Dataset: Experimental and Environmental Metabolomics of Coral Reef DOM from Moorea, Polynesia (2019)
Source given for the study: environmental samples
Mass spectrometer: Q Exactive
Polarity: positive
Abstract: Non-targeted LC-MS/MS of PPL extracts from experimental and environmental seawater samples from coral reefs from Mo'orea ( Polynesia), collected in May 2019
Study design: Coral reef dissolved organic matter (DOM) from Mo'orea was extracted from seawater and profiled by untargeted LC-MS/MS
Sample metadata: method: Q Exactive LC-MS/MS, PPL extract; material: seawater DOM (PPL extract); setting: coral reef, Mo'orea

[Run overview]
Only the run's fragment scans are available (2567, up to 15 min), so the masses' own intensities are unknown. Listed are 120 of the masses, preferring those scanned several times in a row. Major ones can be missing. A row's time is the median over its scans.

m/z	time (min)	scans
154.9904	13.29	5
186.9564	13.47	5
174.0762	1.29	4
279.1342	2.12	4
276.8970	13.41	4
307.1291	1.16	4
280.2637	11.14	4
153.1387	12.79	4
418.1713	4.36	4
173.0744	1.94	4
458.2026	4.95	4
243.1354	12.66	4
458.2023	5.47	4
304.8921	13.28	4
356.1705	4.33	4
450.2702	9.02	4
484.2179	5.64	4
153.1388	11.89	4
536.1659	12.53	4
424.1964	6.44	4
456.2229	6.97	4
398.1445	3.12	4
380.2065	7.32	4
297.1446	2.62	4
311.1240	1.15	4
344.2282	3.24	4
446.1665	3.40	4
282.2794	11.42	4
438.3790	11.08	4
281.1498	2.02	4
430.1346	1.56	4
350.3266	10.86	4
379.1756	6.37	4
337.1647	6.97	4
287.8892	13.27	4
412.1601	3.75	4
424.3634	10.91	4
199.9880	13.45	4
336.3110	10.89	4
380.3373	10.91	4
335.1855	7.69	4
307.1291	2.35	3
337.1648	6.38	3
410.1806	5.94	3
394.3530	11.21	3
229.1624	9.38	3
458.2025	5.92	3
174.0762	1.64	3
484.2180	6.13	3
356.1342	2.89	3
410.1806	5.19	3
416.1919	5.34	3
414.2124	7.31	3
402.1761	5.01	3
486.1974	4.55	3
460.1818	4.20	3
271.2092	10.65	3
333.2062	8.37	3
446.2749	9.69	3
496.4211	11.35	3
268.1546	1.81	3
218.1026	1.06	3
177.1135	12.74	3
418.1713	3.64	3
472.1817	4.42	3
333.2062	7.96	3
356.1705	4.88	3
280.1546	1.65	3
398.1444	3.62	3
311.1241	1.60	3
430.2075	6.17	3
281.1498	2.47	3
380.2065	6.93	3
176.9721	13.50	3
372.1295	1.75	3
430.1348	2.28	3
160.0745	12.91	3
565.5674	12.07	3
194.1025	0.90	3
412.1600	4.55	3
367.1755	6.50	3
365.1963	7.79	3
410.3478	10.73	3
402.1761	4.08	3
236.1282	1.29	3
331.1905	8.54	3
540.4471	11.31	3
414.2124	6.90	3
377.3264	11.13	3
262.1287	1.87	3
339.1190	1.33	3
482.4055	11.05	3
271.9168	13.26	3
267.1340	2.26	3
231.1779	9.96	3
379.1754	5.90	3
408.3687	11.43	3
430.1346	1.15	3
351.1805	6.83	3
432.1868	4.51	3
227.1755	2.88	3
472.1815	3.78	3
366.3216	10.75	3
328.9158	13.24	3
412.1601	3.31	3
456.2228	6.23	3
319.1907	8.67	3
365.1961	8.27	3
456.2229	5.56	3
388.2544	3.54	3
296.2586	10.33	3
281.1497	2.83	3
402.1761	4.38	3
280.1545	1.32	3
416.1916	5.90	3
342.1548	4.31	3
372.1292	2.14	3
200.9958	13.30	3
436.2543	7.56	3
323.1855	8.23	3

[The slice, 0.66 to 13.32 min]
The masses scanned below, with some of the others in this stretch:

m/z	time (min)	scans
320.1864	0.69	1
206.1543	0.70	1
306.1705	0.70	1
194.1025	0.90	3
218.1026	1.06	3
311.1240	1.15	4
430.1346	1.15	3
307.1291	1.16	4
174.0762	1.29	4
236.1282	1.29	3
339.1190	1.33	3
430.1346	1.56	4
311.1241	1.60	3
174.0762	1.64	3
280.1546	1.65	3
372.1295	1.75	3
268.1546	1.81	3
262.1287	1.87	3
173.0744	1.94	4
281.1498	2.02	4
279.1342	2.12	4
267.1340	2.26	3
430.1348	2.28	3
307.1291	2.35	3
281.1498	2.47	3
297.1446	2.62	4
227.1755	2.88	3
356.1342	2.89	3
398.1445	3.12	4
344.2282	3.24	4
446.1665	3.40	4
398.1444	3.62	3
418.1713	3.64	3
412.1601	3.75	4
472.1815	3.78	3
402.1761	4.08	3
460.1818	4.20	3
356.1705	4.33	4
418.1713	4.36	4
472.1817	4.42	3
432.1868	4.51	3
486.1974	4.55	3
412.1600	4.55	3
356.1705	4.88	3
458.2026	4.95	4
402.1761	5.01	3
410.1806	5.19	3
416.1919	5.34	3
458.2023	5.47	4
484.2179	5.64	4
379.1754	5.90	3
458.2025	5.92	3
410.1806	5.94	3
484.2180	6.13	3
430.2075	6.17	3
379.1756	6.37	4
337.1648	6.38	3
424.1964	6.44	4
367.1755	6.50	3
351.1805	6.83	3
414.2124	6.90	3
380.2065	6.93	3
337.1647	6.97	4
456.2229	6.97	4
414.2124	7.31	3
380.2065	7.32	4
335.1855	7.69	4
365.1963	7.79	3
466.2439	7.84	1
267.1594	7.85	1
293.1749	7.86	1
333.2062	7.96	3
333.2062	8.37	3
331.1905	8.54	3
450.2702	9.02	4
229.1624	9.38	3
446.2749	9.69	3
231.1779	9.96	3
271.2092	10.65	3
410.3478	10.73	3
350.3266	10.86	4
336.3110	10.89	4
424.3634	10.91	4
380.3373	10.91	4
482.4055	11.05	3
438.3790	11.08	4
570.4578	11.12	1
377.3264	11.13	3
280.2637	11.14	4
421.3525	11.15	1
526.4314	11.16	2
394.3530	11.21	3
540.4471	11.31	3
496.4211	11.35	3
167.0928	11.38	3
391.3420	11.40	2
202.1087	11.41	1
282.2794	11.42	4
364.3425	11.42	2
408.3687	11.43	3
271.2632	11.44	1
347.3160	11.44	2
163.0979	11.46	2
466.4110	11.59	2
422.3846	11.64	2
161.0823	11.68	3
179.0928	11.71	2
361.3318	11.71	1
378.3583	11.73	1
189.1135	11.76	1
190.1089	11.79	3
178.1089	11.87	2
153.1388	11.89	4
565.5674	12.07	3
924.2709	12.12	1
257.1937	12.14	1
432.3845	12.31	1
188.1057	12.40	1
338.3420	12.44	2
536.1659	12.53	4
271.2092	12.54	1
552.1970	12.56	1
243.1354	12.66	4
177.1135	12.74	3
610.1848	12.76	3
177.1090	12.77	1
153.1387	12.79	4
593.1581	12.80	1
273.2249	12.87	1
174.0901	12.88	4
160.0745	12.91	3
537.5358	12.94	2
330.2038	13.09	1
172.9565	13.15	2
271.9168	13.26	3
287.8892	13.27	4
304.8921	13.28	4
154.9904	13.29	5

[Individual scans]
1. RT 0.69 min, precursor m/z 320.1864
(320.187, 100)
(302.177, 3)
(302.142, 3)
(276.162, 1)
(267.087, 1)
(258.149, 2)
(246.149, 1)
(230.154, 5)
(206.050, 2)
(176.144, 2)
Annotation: Best ion formula, uncertain: C18H26NO4+.
Fragment ions:
m/z 176.144 C12H18N+
m/z 230.154 C15H20NO+ (loss of C3H6O3)
m/z 246.149 C15H20NO2+ (loss of C3H6O2)
m/z 258.149 C16H20NO2+ (loss of C2H6O2)
m/z 320.187 C18H26NO4+ (precursor)

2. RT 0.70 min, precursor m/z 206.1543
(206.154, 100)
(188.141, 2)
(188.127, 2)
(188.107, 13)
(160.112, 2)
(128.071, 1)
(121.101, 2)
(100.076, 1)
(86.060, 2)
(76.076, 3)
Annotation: Best ion formula, uncertain: C13H20NO+.

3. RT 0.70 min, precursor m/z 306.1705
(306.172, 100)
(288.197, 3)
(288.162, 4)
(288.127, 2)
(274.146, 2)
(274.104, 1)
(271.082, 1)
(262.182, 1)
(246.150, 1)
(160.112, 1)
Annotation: Ion C17H24NO4+, likely [M+H]+ of C17H23NO4; structure open.

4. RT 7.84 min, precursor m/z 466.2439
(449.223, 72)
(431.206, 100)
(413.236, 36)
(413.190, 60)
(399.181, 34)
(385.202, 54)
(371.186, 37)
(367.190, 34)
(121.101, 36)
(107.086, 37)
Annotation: Ion C24H36NO8+, likely [M+NH4]+ of C24H32O8; structure open.
Fragment ions:
m/z 107.086 C8H11+
m/z 121.101 C9H13+
m/z 367.190 C23H27O4+
m/z 371.186 C22H27O5+
m/z 385.202 C23H29O5+
m/z 399.181 C23H27O6+
m/z 431.206 C24H31O7+ (loss of H2O + NH3)

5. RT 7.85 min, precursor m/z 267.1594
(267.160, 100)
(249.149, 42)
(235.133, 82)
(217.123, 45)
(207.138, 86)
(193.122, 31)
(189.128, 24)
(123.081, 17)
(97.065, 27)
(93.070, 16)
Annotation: Composition C15H23O4+; not identified further.
Fragment ions:
m/z 93.070 C7H9+
m/z 97.065 C6H9O+
m/z 123.081 C8H11O+
m/z 189.128 C13H17O+ (loss of C2H6O3)
m/z 193.122 C12H17O2+ (loss of C3H6O2)
m/z 207.138 C13H19O2+ (loss of C2H4O2)
m/z 217.123 C14H17O2+
m/z 235.133 C14H19O3+ (loss of CH4O)
m/z 249.149 C15H21O3+ (loss of H2O)
m/z 267.160 C15H23O4+ (precursor)

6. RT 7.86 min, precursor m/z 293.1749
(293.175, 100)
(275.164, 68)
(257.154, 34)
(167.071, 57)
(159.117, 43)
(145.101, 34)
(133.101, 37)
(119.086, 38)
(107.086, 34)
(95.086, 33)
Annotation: Composition C17H25O4+; not identified further.
Fragment ions:
m/z 95.086 C7H11+
m/z 107.086 C8H11+
m/z 119.086 C9H11+
m/z 133.101 C10H13+
m/z 145.101 C11H13+
m/z 159.117 C12H15+
m/z 167.071 C9H11O3+
m/z 257.154 C17H21O2+ (loss of 2 H2O)
m/z 275.164 C17H23O3+ (loss of H2O)
m/z 293.175 C17H25O4+ (precursor)

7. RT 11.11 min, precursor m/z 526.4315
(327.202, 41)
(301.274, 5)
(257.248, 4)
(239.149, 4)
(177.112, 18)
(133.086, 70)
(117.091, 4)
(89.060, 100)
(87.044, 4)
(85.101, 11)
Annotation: Ion C27H60NO8+, likely [M+NH4]+ of C27H56O8; structure open. Class: Organooxygen compounds.
Fragment ions:
m/z 85.101 C6H13+
m/z 87.044 C4H7O2+
m/z 239.149 C10H23O6+
m/z 257.248 C16H33O2+
m/z 327.202 C14H31O8+
Structure candidates for C27H56O8 [M+NH4]+, most likely first:
0.19 CCCCCCCCCCCCCOCCOCCOCCOCCOCCOCCOCCO
0.10 CCCCCCCCCCCC(C)OCCOCCOCCOCCOCCOCCOCCO (in silico)
0.71 not listed

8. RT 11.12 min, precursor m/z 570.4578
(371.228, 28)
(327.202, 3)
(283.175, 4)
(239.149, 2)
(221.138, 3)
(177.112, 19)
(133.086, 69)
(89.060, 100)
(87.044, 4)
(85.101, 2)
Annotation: Ion C29H64NO9+, likely [M+NH4]+ of C29H60O9; structure open. Class: Organooxygen compounds.
Fragment ions:
m/z 87.044 C4H7O2+
m/z 89.060 C4H9O2+
m/z 133.086 C6H13O3+
m/z 177.112 C8H17O4+
m/z 371.228 C16H35O9+
Structure candidates for C29H60O9 [M+NH4]+, most likely first:
0.26 CCCCCCCCCCCC(C)OCCOCCOCCOCCOCCOCCOCCOCCO
0.14 CCCCCCCCCCCCCOCCOCCOCCOCCOCCOCCOCCOCCO
0.04 CCCCCCCCCCC(CC)OCCOCCOCCOCCOCCOCCOCCOCCO (in silico)
0.03 CCCCCCC(CCCCCC)OCCOCCOCCOCCOCCOCCOCCOCCO (in silico)
0.53 not listed

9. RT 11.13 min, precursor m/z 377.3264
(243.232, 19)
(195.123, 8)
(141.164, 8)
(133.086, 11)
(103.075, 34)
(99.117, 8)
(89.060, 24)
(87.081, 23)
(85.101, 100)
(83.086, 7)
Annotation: Ion C21H45O5+, likely [M+H]+ of C21H44O5; structure open. Class: Organooxygen compounds.
Fragment ions:
m/z 83.086 C6H11+
m/z 85.101 C6H13+
m/z 87.081 C5H11O+
m/z 99.117 C7H15+
m/z 103.075 C5H11O2+
m/z 141.164 C10H21+
m/z 195.123 C8H19O5+
m/z 243.232 C15H31O2+

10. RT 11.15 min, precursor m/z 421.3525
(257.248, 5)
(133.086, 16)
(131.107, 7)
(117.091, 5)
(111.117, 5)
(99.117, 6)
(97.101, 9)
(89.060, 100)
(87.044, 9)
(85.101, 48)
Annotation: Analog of Laureth-5 (CCCCCCCCCCCCOCCOCCOCCOCCOCCO); mass difference +14.0157, +CH2. Ion C23H49O6+, neutral C23H48O6. Reads as one more CH2 (methylated form or homolog). The link is tentative.
Fragment ions:
m/z 85.101 C6H13+
m/z 87.044 C4H7O2+
m/z 97.101 C7H13+
m/z 99.117 C7H15+
m/z 111.117 C8H15+
m/z 117.091 C6H13O2+
m/z 131.107 C7H15O2+

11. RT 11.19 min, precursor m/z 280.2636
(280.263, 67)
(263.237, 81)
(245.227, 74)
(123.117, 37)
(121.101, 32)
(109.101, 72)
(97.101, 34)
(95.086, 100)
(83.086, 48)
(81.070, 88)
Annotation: Composition C18H34NO+; not identified further.
Fragment ions:
m/z 81.070 C6H9+
m/z 83.086 C6H11+
m/z 95.086 C7H11+
m/z 97.101 C7H13+
m/z 109.101 C8H13+
m/z 121.101 C9H13+
m/z 123.117 C9H15+
m/z 245.227 C18H29+ (loss of H2O + NH3)
m/z 263.237 C18H31O+ (loss of NH3)
m/z 280.263 C18H34NO+ (precursor)

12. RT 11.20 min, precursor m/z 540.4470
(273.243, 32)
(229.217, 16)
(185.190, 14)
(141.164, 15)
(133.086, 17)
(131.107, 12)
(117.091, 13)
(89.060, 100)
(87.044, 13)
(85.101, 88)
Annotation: Ion C28H62NO8+, likely [M+NH4]+ of C28H58O8; structure open. Class: Organooxygen compounds.
Fragment ions:
m/z 85.101 C6H13+
m/z 87.044 C4H7O2+
m/z 117.091 C6H13O2+
m/z 131.107 C7H15O2+
m/z 141.164 C10H21+
m/z 185.190 C12H25O+
m/z 229.217 C14H29O2+
m/z 273.243 C16H33O3+

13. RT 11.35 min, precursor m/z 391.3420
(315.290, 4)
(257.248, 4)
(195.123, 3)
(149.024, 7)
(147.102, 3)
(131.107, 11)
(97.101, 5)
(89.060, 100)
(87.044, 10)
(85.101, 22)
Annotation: Composition C22H47O5+; not identified further.
Fragment ions:
m/z 85.101 C6H13+
m/z 87.044 C4H7O2+
m/z 97.101 C7H13+
m/z 131.107 C7H15O2+
m/z 257.248 C16H33O2+

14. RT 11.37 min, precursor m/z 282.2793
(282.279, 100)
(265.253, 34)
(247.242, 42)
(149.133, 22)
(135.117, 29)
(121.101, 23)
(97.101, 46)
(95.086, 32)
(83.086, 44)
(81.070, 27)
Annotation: Composition C18H36NO+; not identified further. Class: Fatty Acyls.
Fragment ions:
m/z 81.070 C6H9+
m/z 83.086 C6H11+
m/z 95.086 C7H11+
m/z 97.101 C7H13+
m/z 121.101 C9H13+
m/z 135.117 C10H15+
m/z 149.133 C11H17+
m/z 247.242 C18H31+ (loss of H2O + NH3)
m/z 265.253 C18H33O+ (loss of NH3)
m/z 282.279 C18H36NO+ (precursor)

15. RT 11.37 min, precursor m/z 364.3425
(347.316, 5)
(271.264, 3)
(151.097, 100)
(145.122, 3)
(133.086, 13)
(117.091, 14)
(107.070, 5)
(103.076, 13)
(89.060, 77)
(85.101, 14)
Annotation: Tentatively 2-[2-(2-tetradecoxyethoxy)ethoxy]ethanol, CCCCCCCCCCCCCCOCCOCCOCCO or a related isomer (C20H42O4, [M+NH4]+). Class: Organooxygen compounds.
Fragment ions:
m/z 85.101 C6H13+
m/z 103.076 C5H11O2+
m/z 107.070 C4H11O3+
m/z 117.091 C6H13O2+
m/z 151.097 C6H15O4+
m/z 347.316 C20H43O4+ (loss of NH3)

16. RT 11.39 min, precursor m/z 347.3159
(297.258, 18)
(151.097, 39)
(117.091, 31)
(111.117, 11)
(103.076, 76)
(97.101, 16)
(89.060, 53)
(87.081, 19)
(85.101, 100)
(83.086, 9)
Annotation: Appears at about the same time as scan 15, and together they fit one molecule, C20H42O4, as [M+NH4]+ there and [M+H]+ here. So this ion is probably C20H43O4+.
Fragment ions:
m/z 83.086 C6H11+
m/z 85.101 C6H13+
m/z 87.081 C5H11O+
m/z 97.101 C7H13+
m/z 103.076 C5H11O2+
m/z 111.117 C8H15+
m/z 117.091 C6H13O2+
m/z 151.097 C6H15O4+

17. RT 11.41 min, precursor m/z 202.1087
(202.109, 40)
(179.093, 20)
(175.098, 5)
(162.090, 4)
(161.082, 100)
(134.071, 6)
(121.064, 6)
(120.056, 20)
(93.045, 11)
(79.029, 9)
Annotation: Composition C10H12N5+; not identified further.
Fragment ions:
m/z 79.029 C4H3N2+
m/z 93.045 C5H5N2+
m/z 120.056 C6H6N3+ (loss of C4H6N2)
m/z 134.071 C7H8N3+ (loss of C3H4N2)
m/z 161.082 C8H9N4+ (loss of C2H3N)
m/z 175.098 C9H11N4+ (loss of HCN)
m/z 202.109 C10H12N5+ (precursor)

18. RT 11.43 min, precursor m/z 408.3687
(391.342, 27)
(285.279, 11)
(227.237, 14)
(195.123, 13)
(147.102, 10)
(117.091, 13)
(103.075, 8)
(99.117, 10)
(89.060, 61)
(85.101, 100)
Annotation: Ion C22H50NO5+, likely [M+NH4]+ of C22H46O5; structure open. Class: Organooxygen compounds.
Fragment ions:
m/z 85.101 C6H13+
m/z 99.117 C7H15+
m/z 103.075 C5H11O2+
m/z 117.091 C6H13O2+
m/z 147.102 C7H15O3+
m/z 195.123 C8H19O5+
m/z 391.342 C22H47O5+ (loss of NH3)
Structure candidates for C22H46O5 [M+NH4]+, most likely first:
0.05 CCCCCCCCCCCCOCCOCCOCC(C)OCC(C)O (in silico)
0.05 2-[2-[2-(2-tetradecoxyethoxy)ethoxy]ethoxy]ethanol, CCCCCCCCCCCCCCOCCOCCOCCOCCO
0.90 not listed

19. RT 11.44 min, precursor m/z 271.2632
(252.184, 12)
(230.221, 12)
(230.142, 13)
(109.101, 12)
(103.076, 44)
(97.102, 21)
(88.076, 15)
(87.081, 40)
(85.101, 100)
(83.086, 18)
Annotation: Ion C17H35O2+, likely [M+H]+ of C17H34O2; structure open. Class: Fatty Acyls.
Fragment ions:
m/z 83.086 C6H11+
m/z 85.101 C6H13+
m/z 87.081 C5H11O+
m/z 97.102 C7H13+
m/z 103.076 C5H11O2+
m/z 109.101 C8H13+

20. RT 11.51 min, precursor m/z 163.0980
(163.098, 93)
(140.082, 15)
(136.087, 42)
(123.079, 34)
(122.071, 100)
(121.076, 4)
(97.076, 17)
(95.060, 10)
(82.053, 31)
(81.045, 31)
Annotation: Composition C8H11N4+; not identified further.
Fragment ions:
m/z 81.045 C4H5N2+ (loss of C4H6N2)
m/z 95.060 C5H7N2+ (loss of C3H4N2)
m/z 97.076 C5H9N2+ (loss of C3H2N2)
m/z 122.071 C6H8N3+ (loss of C2H3N)
m/z 123.079 C6H9N3+•
m/z 136.087 C7H10N3+ (loss of HCN)
m/z 163.098 C8H11N4+ (precursor)

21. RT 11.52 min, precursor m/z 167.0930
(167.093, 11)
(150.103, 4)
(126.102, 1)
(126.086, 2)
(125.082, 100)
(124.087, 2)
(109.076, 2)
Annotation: Ion C7H11N4O+, likely [M+H]+ of C7H10N4O; structure open. Class: Organonitrogen compounds.
Fragment ions:
m/z 125.082 C5H9N4+ (loss of C2H2O)
m/z 167.093 C7H11N4O+ (precursor)
Structure candidates for C7H10N4O [M+H]+, most likely first:
0.06 CC(=O)Nc1nc(C)nc(C)n1 (in silico)
0.05 CC(=O)Nc1nnc(C)c(C)n1 (in silico)
0.04 N-[6-(methylamino)pyrimidin-4-yl]acetamide, CNc1cc(NC(C)=O)ncn1
0.85 not listed

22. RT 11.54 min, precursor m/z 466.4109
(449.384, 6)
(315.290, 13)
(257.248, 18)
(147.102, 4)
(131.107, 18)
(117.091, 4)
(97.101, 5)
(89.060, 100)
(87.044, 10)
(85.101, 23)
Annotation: Ion C25H56NO6+, likely [M+NH4]+ of C25H52O6; structure open. Class: Organooxygen compounds.
Fragment ions:
m/z 85.101 C6H13+
m/z 87.044 C4H7O2+
m/z 97.101 C7H13+
m/z 131.107 C7H15O2+
m/z 147.102 C7H15O3+
m/z 449.384 C25H53O6+ (loss of NH3)
Structure candidates for C25H52O6 [M+NH4]+, most likely first:
0.11 CCCCCCCCCCCCOCCOCCOCC(C)OCC(C)OCC(C)O (in silico)
0.06 CCCCCCCCCCCCOCC(C)OCC(C)OCC(C)OCCOCCO
0.83 not listed

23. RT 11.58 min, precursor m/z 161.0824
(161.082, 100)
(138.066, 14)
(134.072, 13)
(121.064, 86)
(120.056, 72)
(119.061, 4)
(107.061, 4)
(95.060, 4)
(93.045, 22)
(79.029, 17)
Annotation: Composition C8H9N4+; not identified further.
Fragment ions:
m/z 79.029 C4H3N2+ (loss of C4H6N2)
m/z 93.045 C5H5N2+ (loss of C3H4N2)
m/z 95.060 C5H7N2+ (loss of C3H2N2)
m/z 107.061 C6H7N2+ (loss of C2H2N2)
m/z 119.061 C7H7N2+ (loss of CH2N2)
m/z 120.056 C6H6N3+ (loss of C2H3N)
m/z 121.064 C6H7N3+•
m/z 134.072 C7H8N3+ (loss of HCN)
m/z 161.082 C8H9N4+ (precursor)

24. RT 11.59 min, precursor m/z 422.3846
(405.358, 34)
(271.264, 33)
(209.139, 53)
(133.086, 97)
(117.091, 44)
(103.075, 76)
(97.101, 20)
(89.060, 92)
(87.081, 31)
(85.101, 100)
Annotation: Ion C23H52NO5+, likely [M+NH4]+ of C23H48O5; structure open. Class: Organooxygen compounds.
Fragment ions:
m/z 85.101 C6H13+
m/z 87.081 C5H11O+
m/z 97.101 C7H13+
m/z 103.075 C5H11O2+
m/z 117.091 C6H13O2+
m/z 209.139 C9H21O5+
m/z 405.358 C23H49O5+ (loss of NH3)
Structure candidates for C23H48O5 [M+NH4]+, most likely first:
0.17 CCCCCCCCCCCCOCCOCC(C)OCC(C)OCC(C)O (in silico)
0.83 not listed

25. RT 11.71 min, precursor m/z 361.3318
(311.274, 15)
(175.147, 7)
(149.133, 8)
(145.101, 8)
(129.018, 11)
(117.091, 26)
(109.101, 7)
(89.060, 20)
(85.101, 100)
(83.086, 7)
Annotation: Composition C21H45O4+; not identified further.
Fragment ions:
m/z 83.086 C6H11+
m/z 85.101 C6H13+
m/z 109.101 C8H13+
m/z 117.091 C6H13O2+
m/z 149.133 C11H17+

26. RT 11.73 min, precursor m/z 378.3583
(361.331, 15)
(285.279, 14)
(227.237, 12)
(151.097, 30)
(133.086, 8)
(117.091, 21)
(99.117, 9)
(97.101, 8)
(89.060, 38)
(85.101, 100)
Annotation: Tentatively 1-[1-(1-dodecoxypropan-2-yloxy)propan-2-yloxy]propan-2-ol, CCCCCCCCCCCCOCC(C)OCC(C)OCC(C)O or a related isomer (C21H44O4, [M+NH4]+). Class: Organooxygen compounds.
Fragment ions:
m/z 85.101 C6H13+
m/z 97.101 C7H13+
m/z 99.117 C7H15+
m/z 117.091 C6H13O2+
m/z 151.097 C6H15O4+
m/z 285.279 C18H37O2+
m/z 361.331 C21H45O4+ (loss of NH3)

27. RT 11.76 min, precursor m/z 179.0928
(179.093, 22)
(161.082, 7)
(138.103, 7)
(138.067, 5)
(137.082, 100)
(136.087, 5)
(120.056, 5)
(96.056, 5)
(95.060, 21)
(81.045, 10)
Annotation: Composition C8H11N4O+; not identified further.
Fragment ions:
m/z 81.045 C4H5N2+ (loss of C4H6N2O)
m/z 95.060 C5H7N2+ (loss of C3H4N2O)
m/z 96.056 C4H6N3+ (loss of C4H5NO)
m/z 120.056 C6H6N3+ (loss of C2H5NO)
m/z 136.087 C7H10N3+ (loss of HNCO)
m/z 137.082 C6H9N4+ (loss of C2H2O)
m/z 138.067 C6H8N3O+ (loss of C2H3N)
m/z 161.082 C8H9N4+ (loss of H2O)
m/z 179.093 C8H11N4O+ (precursor)

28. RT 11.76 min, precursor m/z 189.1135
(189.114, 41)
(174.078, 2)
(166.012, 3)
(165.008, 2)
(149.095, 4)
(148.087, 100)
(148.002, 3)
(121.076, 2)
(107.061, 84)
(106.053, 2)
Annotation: Composition C10H13N4+; not identified further.
Fragment ions:
m/z 107.061 C6H7N2+ (loss of C4H6N2)
m/z 148.087 C8H10N3+ (loss of C2H3N)
m/z 189.114 C10H13N4+ (precursor)

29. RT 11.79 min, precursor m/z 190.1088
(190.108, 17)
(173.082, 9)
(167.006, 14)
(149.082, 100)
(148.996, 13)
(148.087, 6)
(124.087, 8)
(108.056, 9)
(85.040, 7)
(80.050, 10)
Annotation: Composition C9H12N5+; not identified further.
Fragment ions:
m/z 80.050 C5H6N+
m/z 108.056 C5H6N3+ (loss of C4H6N2)
m/z 124.087 C6H10N3+ (loss of C3H2N2)
m/z 148.087 C8H10N3+ (loss of CH2N2)
m/z 149.082 C7H9N4+ (loss of C2H3N)
m/z 173.082 C9H9N4+ (loss of NH3)
m/z 190.108 C9H12N5+ (precursor)

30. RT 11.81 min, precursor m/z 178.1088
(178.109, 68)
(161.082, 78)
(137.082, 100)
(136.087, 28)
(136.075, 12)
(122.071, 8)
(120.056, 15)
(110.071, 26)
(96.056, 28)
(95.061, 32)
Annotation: Composition C8H12N5+; not identified further.
Fragment ions:
m/z 95.061 C5H7N2+ (loss of C3H5N3)
m/z 96.056 C4H6N3+ (loss of C4H6N2)
m/z 110.071 C5H8N3+ (loss of C3H4N2)
m/z 120.056 C6H6N3+ (loss of C2H6N2)
m/z 122.071 C6H8N3+ (loss of C2H4N2)
m/z 136.075 C6H8N4+•
m/z 136.087 C7H10N3+ (loss of CH2N2)
m/z 137.082 C6H9N4+ (loss of C2H3N)
m/z 161.082 C8H9N4+ (loss of NH3)
m/z 178.109 C8H12N5+ (precursor)

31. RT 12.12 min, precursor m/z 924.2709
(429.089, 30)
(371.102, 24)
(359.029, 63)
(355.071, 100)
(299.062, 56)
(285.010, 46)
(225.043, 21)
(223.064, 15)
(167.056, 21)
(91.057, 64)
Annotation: Reads as siloxane background ion.

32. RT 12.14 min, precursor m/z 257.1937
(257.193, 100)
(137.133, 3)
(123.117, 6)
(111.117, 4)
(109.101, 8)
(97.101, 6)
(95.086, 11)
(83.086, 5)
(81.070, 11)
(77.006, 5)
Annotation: Ion C15H29OS+, likely [M+H]+ of C15H28OS; structure open.
Fragment ions:
m/z 77.006 C2H5OS+
m/z 81.070 C6H9+
m/z 83.086 C6H11+
m/z 95.086 C7H11+
m/z 97.101 C7H13+
m/z 109.101 C8H13+
m/z 111.117 C8H15+
m/z 123.117 C9H15+
m/z 137.133 C10H17+
m/z 257.193 C15H29OS+ (precursor)

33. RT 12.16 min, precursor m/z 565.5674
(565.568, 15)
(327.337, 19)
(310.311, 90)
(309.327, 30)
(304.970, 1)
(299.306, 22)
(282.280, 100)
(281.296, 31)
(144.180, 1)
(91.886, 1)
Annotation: [M+H]+ of C36H72N2O2; probably N-[2-(hexadecanoylamino)ethyl]octadecanamide, CCCCCCCCCCCCCCCCCC(=O)NCCNC(=O)CCCCCCCCCCCCCCC or a near isomer. Class: Fatty Acyls.
Fragment ions:
m/z 281.296 C18H37N2+
m/z 282.280 C18H36NO+
m/z 299.306 C18H39N2O+
m/z 309.327 C20H41N2+
m/z 310.311 C20H40NO+
m/z 327.337 C20H43N2O+
m/z 565.568 C36H73N2O2+ (precursor)

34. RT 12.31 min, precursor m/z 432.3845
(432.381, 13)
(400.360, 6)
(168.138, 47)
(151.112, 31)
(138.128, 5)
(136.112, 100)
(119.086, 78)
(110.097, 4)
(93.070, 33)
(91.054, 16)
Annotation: Ion C28H50NO2+, likely [M+H]+ of C28H49NO2; structure open.
Fragment ions:
m/z 91.054 C7H7+
m/z 93.070 C7H9+
m/z 119.086 C9H11+
m/z 136.112 C9H14N+
m/z 138.128 C9H16N+
m/z 151.112 C10H15O+
m/z 168.138 C10H18NO+
m/z 432.381 C28H50NO2+ (precursor)

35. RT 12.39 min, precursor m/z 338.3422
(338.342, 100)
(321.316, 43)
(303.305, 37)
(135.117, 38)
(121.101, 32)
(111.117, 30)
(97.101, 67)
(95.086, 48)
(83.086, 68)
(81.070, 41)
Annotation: Ion C22H44NO+, likely [M+H]+ of C22H43NO; structure open. Class: Fatty Acyls.
Fragment ions:
m/z 81.070 C6H9+
m/z 83.086 C6H11+
m/z 95.086 C7H11+
m/z 97.101 C7H13+
m/z 111.117 C8H15+
m/z 121.101 C9H13+
m/z 135.117 C10H15+
m/z 303.305 C22H39+ (loss of H2O + NH3)
m/z 321.316 C22H41O+ (loss of NH3)
m/z 338.342 C22H44NO+ (precursor)

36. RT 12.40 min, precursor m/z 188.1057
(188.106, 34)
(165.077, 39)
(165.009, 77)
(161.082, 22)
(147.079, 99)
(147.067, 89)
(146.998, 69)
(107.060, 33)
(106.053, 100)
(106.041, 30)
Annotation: By mass alone: 161.082 C8H9N4+, 147.067 C7H7N4+.

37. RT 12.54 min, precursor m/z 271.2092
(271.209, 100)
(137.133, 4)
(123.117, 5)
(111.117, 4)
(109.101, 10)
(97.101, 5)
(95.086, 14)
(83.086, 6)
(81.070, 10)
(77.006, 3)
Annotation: Ion C16H31OS+, likely [M+H]+ of C16H30OS; structure open.
Fragment ions:
m/z 77.006 C2H5OS+
m/z 81.070 C6H9+
m/z 83.086 C6H11+
m/z 95.086 C7H11+
m/z 97.101 C7H13+
m/z 109.101 C8H13+
m/z 111.117 C8H15+
m/z 123.117 C9H15+
m/z 137.133 C10H17+
m/z 271.209 C16H31OS+ (precursor)

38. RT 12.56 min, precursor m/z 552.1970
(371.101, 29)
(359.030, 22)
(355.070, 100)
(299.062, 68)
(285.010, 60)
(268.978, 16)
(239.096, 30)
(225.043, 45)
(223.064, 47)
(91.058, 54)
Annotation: Reads as siloxane background ion.

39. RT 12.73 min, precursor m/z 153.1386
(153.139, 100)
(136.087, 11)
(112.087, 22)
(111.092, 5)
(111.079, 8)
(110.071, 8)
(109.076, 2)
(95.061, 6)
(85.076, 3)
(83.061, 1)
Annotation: Best ion formula, uncertain: C9H17N2+. This spectrum alone may not be enough to confirm it.

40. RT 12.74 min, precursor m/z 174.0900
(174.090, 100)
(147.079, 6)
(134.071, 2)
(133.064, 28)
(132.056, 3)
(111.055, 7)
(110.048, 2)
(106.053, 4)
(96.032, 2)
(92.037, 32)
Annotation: Neutral losses: HCN to 147.079. By mass alone: 134.071 C7H8N3+, 132.056 C7H6N3+.

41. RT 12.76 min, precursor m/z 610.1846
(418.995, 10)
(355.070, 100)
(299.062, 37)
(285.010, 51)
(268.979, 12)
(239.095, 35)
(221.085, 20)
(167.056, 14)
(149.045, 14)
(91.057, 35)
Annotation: Reads as siloxane background ion.

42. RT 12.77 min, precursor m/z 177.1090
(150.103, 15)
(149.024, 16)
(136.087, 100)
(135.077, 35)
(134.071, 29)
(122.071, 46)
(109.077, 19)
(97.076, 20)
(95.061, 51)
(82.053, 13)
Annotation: No annotation.

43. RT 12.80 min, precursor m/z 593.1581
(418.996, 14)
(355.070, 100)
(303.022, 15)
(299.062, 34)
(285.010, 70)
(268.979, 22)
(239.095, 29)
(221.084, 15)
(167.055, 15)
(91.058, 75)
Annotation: Reads as siloxane background ion.

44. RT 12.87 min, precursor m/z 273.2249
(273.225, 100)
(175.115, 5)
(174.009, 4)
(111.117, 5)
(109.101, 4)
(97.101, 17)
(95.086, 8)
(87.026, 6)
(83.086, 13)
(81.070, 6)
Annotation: Ion C16H33OS+, likely [M+H]+ of C16H32OS; structure open.
Fragment ions:
m/z 81.070 C6H9+
m/z 83.086 C6H11+
m/z 87.026 C4H7S+
m/z 95.086 C7H11+
m/z 97.101 C7H13+
m/z 109.101 C8H13+
m/z 111.117 C8H15+
m/z 175.115 C9H19OS+ (loss of C7H14)
m/z 273.225 C16H33OS+ (precursor)

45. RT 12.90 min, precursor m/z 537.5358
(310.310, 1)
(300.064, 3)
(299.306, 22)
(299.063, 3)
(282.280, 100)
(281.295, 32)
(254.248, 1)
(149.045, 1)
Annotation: [M+H]+ of C34H68N2O2; probably N-[2-(hexadecanoylamino)ethyl]hexadecanamide, CCCCCCCCCCCCCCCC(=O)NCCNC(=O)CCCCCCCCCCCCCCC or a near isomer. Class: Fatty Acyls.
Fragment ions:
m/z 281.295 C18H37N2+
m/z 282.280 C18H36NO+
m/z 299.306 C18H39N2O+

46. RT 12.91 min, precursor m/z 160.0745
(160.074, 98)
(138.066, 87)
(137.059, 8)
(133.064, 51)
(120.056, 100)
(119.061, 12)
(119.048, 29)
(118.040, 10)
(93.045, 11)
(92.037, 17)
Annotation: Neutral losses: HCN to 133.064. By mass alone: 120.056 C6H6N3+, 119.061 C7H7N2+, 118.040 C6H4N3+, 93.045 C5H5N2+.

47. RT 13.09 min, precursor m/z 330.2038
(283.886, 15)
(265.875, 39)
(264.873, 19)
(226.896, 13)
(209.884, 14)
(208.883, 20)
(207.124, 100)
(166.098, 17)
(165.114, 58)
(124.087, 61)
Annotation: Best ion formula, uncertain: C16H24N7O+. This ion alone may not settle the call.
Fragment ions:
m/z 124.087 C6H10N3+
m/z 165.114 C8H13N4+
m/z 166.098 C8H12N3O+
m/z 207.124 C10H15N4O+

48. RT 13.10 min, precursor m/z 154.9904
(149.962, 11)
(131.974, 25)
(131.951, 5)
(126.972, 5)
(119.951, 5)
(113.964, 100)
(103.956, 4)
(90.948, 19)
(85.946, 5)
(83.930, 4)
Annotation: Reads as inorganic or metal-containing ion.

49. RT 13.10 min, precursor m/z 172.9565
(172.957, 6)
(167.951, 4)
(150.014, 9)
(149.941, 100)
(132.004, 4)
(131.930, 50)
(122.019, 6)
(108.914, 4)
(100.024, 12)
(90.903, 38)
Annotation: Reads as inorganic or metal-containing ion.

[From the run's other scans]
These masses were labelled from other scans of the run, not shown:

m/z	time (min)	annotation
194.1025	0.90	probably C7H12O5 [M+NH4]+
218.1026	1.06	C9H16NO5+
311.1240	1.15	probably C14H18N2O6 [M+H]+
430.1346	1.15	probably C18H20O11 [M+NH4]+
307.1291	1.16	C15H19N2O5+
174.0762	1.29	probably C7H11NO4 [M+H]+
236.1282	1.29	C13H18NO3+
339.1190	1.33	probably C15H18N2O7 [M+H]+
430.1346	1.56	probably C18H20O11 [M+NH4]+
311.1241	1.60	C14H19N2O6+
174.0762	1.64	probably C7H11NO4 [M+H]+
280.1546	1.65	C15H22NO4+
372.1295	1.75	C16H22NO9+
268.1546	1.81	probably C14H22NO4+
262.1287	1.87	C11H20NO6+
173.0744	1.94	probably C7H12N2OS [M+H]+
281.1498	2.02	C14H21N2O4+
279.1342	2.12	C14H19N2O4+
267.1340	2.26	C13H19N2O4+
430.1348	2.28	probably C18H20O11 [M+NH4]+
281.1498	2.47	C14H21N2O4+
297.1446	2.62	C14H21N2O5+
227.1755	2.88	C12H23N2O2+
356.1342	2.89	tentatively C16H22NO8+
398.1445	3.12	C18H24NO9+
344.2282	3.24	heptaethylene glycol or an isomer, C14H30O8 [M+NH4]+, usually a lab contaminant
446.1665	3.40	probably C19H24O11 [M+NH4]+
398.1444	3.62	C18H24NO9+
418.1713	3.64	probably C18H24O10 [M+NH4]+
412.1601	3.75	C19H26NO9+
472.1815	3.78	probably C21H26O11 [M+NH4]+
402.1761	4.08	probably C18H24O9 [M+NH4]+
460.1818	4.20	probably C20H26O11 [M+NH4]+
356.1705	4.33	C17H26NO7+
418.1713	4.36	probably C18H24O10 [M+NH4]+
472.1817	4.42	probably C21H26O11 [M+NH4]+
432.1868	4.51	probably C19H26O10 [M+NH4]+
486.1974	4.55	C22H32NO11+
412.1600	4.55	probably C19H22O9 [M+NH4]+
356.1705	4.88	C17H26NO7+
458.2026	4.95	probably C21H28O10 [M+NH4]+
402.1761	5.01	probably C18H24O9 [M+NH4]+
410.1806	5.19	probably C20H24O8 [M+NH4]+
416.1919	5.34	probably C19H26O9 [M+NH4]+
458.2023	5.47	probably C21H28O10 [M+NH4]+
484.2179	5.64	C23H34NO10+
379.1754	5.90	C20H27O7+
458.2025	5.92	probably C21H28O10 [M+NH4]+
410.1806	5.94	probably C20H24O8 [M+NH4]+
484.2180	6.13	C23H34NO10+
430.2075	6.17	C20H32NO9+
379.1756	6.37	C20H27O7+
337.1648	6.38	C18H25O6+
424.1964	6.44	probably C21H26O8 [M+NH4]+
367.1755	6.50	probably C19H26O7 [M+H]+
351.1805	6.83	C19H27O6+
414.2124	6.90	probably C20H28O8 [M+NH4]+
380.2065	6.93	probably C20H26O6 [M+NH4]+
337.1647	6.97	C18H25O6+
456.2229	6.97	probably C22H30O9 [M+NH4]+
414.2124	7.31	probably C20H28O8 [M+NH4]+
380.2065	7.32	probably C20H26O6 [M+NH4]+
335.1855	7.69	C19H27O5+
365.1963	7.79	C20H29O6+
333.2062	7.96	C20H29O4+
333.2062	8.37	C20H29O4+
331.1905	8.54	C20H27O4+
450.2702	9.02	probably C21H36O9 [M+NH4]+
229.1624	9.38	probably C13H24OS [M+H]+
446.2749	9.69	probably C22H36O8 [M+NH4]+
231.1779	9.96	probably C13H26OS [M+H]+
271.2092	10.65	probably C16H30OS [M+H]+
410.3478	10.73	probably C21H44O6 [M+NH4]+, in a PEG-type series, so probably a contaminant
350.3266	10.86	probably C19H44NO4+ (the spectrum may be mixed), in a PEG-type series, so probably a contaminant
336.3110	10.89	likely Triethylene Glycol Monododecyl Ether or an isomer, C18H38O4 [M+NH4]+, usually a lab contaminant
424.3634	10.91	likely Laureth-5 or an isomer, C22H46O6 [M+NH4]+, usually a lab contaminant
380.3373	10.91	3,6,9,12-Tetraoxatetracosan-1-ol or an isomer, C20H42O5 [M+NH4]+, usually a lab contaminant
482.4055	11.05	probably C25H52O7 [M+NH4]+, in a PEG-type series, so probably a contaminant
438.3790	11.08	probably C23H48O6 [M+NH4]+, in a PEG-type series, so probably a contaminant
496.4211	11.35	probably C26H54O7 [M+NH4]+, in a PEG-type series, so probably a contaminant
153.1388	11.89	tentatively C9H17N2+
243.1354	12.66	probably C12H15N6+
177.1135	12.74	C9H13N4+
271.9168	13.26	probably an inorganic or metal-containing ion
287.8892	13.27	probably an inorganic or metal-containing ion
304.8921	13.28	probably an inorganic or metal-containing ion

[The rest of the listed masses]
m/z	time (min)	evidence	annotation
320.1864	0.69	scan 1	tentatively C18H26NO4+
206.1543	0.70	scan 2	tentatively C13H20NO+
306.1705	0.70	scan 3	probably C17H23NO4 [M+H]+
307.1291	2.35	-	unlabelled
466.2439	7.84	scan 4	probably C24H32O8 [M+NH4]+
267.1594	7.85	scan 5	C15H23O4+
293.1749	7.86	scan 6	C17H25O4+
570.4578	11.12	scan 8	probably C29H60O9 [M+NH4]+, in a PEG-type series, so probably a contaminant
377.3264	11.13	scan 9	probably C21H44O5 [M+H]+
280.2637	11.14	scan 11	C18H34NO+
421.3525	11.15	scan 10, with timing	probably [M+H]+ of the molecule that gives 438.3790 (C23H48O6), in a PEG-type series, so probably a contaminant
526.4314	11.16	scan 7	probably C27H56O8 [M+NH4]+, in a PEG-type series, so probably a contaminant
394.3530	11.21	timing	probably [M+NH4]+ of the molecule that gives 377.3264 (C21H44O5)
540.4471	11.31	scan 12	probably C28H58O8 [M+NH4]+, in a PEG-type series, so probably a contaminant
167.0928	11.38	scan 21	probably C7H10N4O [M+H]+
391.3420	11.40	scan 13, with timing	probably [M+H]+ of the molecule that gives 408.3687 (C22H46O5), in a PEG-type series, so probably a contaminant
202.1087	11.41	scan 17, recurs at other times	C10H12N5+ (perhaps background, or a peak's tail)
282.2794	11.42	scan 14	C18H36NO+
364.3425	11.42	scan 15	tentatively 2-[2-(2-tetradecoxyethoxy)ethoxy]ethanol or an isomer, C20H42O4 [M+NH4]+, usually a lab contaminant
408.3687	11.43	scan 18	probably C22H46O5 [M+NH4]+, in a PEG-type series, so probably a contaminant
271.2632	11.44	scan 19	probably C17H34O2 [M+H]+
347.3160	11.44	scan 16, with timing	probably [M+H]+ of the molecule that gives 364.3425 (tentatively 2-[2-(2-tetradecoxyethoxy)ethoxy]ethanol or an isomer), usually a lab contaminant
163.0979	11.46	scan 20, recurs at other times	C8H11N4+ (perhaps background, or a peak's tail)
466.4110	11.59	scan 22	probably C25H52O6 [M+NH4]+, in a PEG-type series, so probably a contaminant
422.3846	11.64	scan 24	probably C23H48O5 [M+NH4]+, in a PEG-type series, so probably a contaminant
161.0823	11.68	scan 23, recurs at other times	C8H9N4+ (perhaps background, or a peak's tail)
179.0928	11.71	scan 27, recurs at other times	C8H11N4O+ (perhaps background, or a peak's tail)
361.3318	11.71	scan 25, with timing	probably [M+H]+ of the molecule that gives 378.3583 (C21H44O4), usually a lab contaminant
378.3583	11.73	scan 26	tentatively 1-[1-(1-dodecoxypropan-2-yloxy)propan-2-yloxy]propan-2-ol or an isomer, C21H44O4 [M+NH4]+, usually a lab contaminant
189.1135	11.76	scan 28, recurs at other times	C10H13N4+ (perhaps background, or a peak's tail)
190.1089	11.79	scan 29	C9H12N5+
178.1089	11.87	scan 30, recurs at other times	C8H12N5+ (perhaps background, or a peak's tail)
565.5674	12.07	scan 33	likely N-[2-(hexadecanoylamino)ethyl]octadecanamide or an isomer, C36H72N2O2 [M+H]+, usually a lab contaminant
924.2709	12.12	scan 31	probably a siloxane background ion
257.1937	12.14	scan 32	probably C15H28OS [M+H]+
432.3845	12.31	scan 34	probably C28H49NO2 [M+H]+
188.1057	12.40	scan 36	unlabelled
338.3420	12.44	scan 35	probably C22H43NO [M+H]+
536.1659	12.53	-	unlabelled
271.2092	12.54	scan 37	probably C16H30OS [M+H]+
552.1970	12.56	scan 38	probably a siloxane background ion
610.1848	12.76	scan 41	probably a siloxane background ion
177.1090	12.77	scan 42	unlabelled
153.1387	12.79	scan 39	tentatively C9H17N2+
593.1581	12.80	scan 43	probably a siloxane background ion
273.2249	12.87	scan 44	probably C16H32OS [M+H]+
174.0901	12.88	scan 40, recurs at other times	unlabelled (perhaps background, or a peak's tail)
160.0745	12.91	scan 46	unlabelled
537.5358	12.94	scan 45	likely N-[2-(hexadecanoylamino)ethyl]hexadecanamide or an isomer, C34H68N2O2 [M+H]+, usually a lab contaminant
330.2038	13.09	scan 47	tentatively C16H24N7O+
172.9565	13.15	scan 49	probably an inorganic or metal-containing ion
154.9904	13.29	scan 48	probably an inorganic or metal-containing ion

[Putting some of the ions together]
- At 11.08 min, 2 masses probably come from one molecule, C23H48O6, in a PEG-type series, so probably a contaminant: 438.3790 [M+NH4]+ and 421.3525 [M+H]+.
- At 11.13 min, 2 masses probably come from one molecule, C21H44O5: 377.3264 [M+H]+ and 394.3530 [M+NH4]+.
- At 11.42 min, 2 masses probably come from one molecule, tentatively 2-[2-(2-tetradecoxyethoxy)ethoxy]ethanol or an isomer (C20H42O4), usually a lab contaminant: 364.3425 [M+NH4]+ and 347.3160 [M+H]+.
- At 11.43 min, 2 masses probably come from one molecule, C22H46O5, in a PEG-type series, so probably a contaminant: 408.3687 [M+NH4]+ and 391.3420 [M+H]+.
- At 11.73 min, 2 masses probably come from one molecule, tentatively 1-[1-(1-dodecoxypropan-2-yloxy)propan-2-yloxy]propan-2-ol or an isomer (C21H44O4), usually a lab contaminant: 378.3583 [M+NH4]+ and 361.3318 [M+H]+.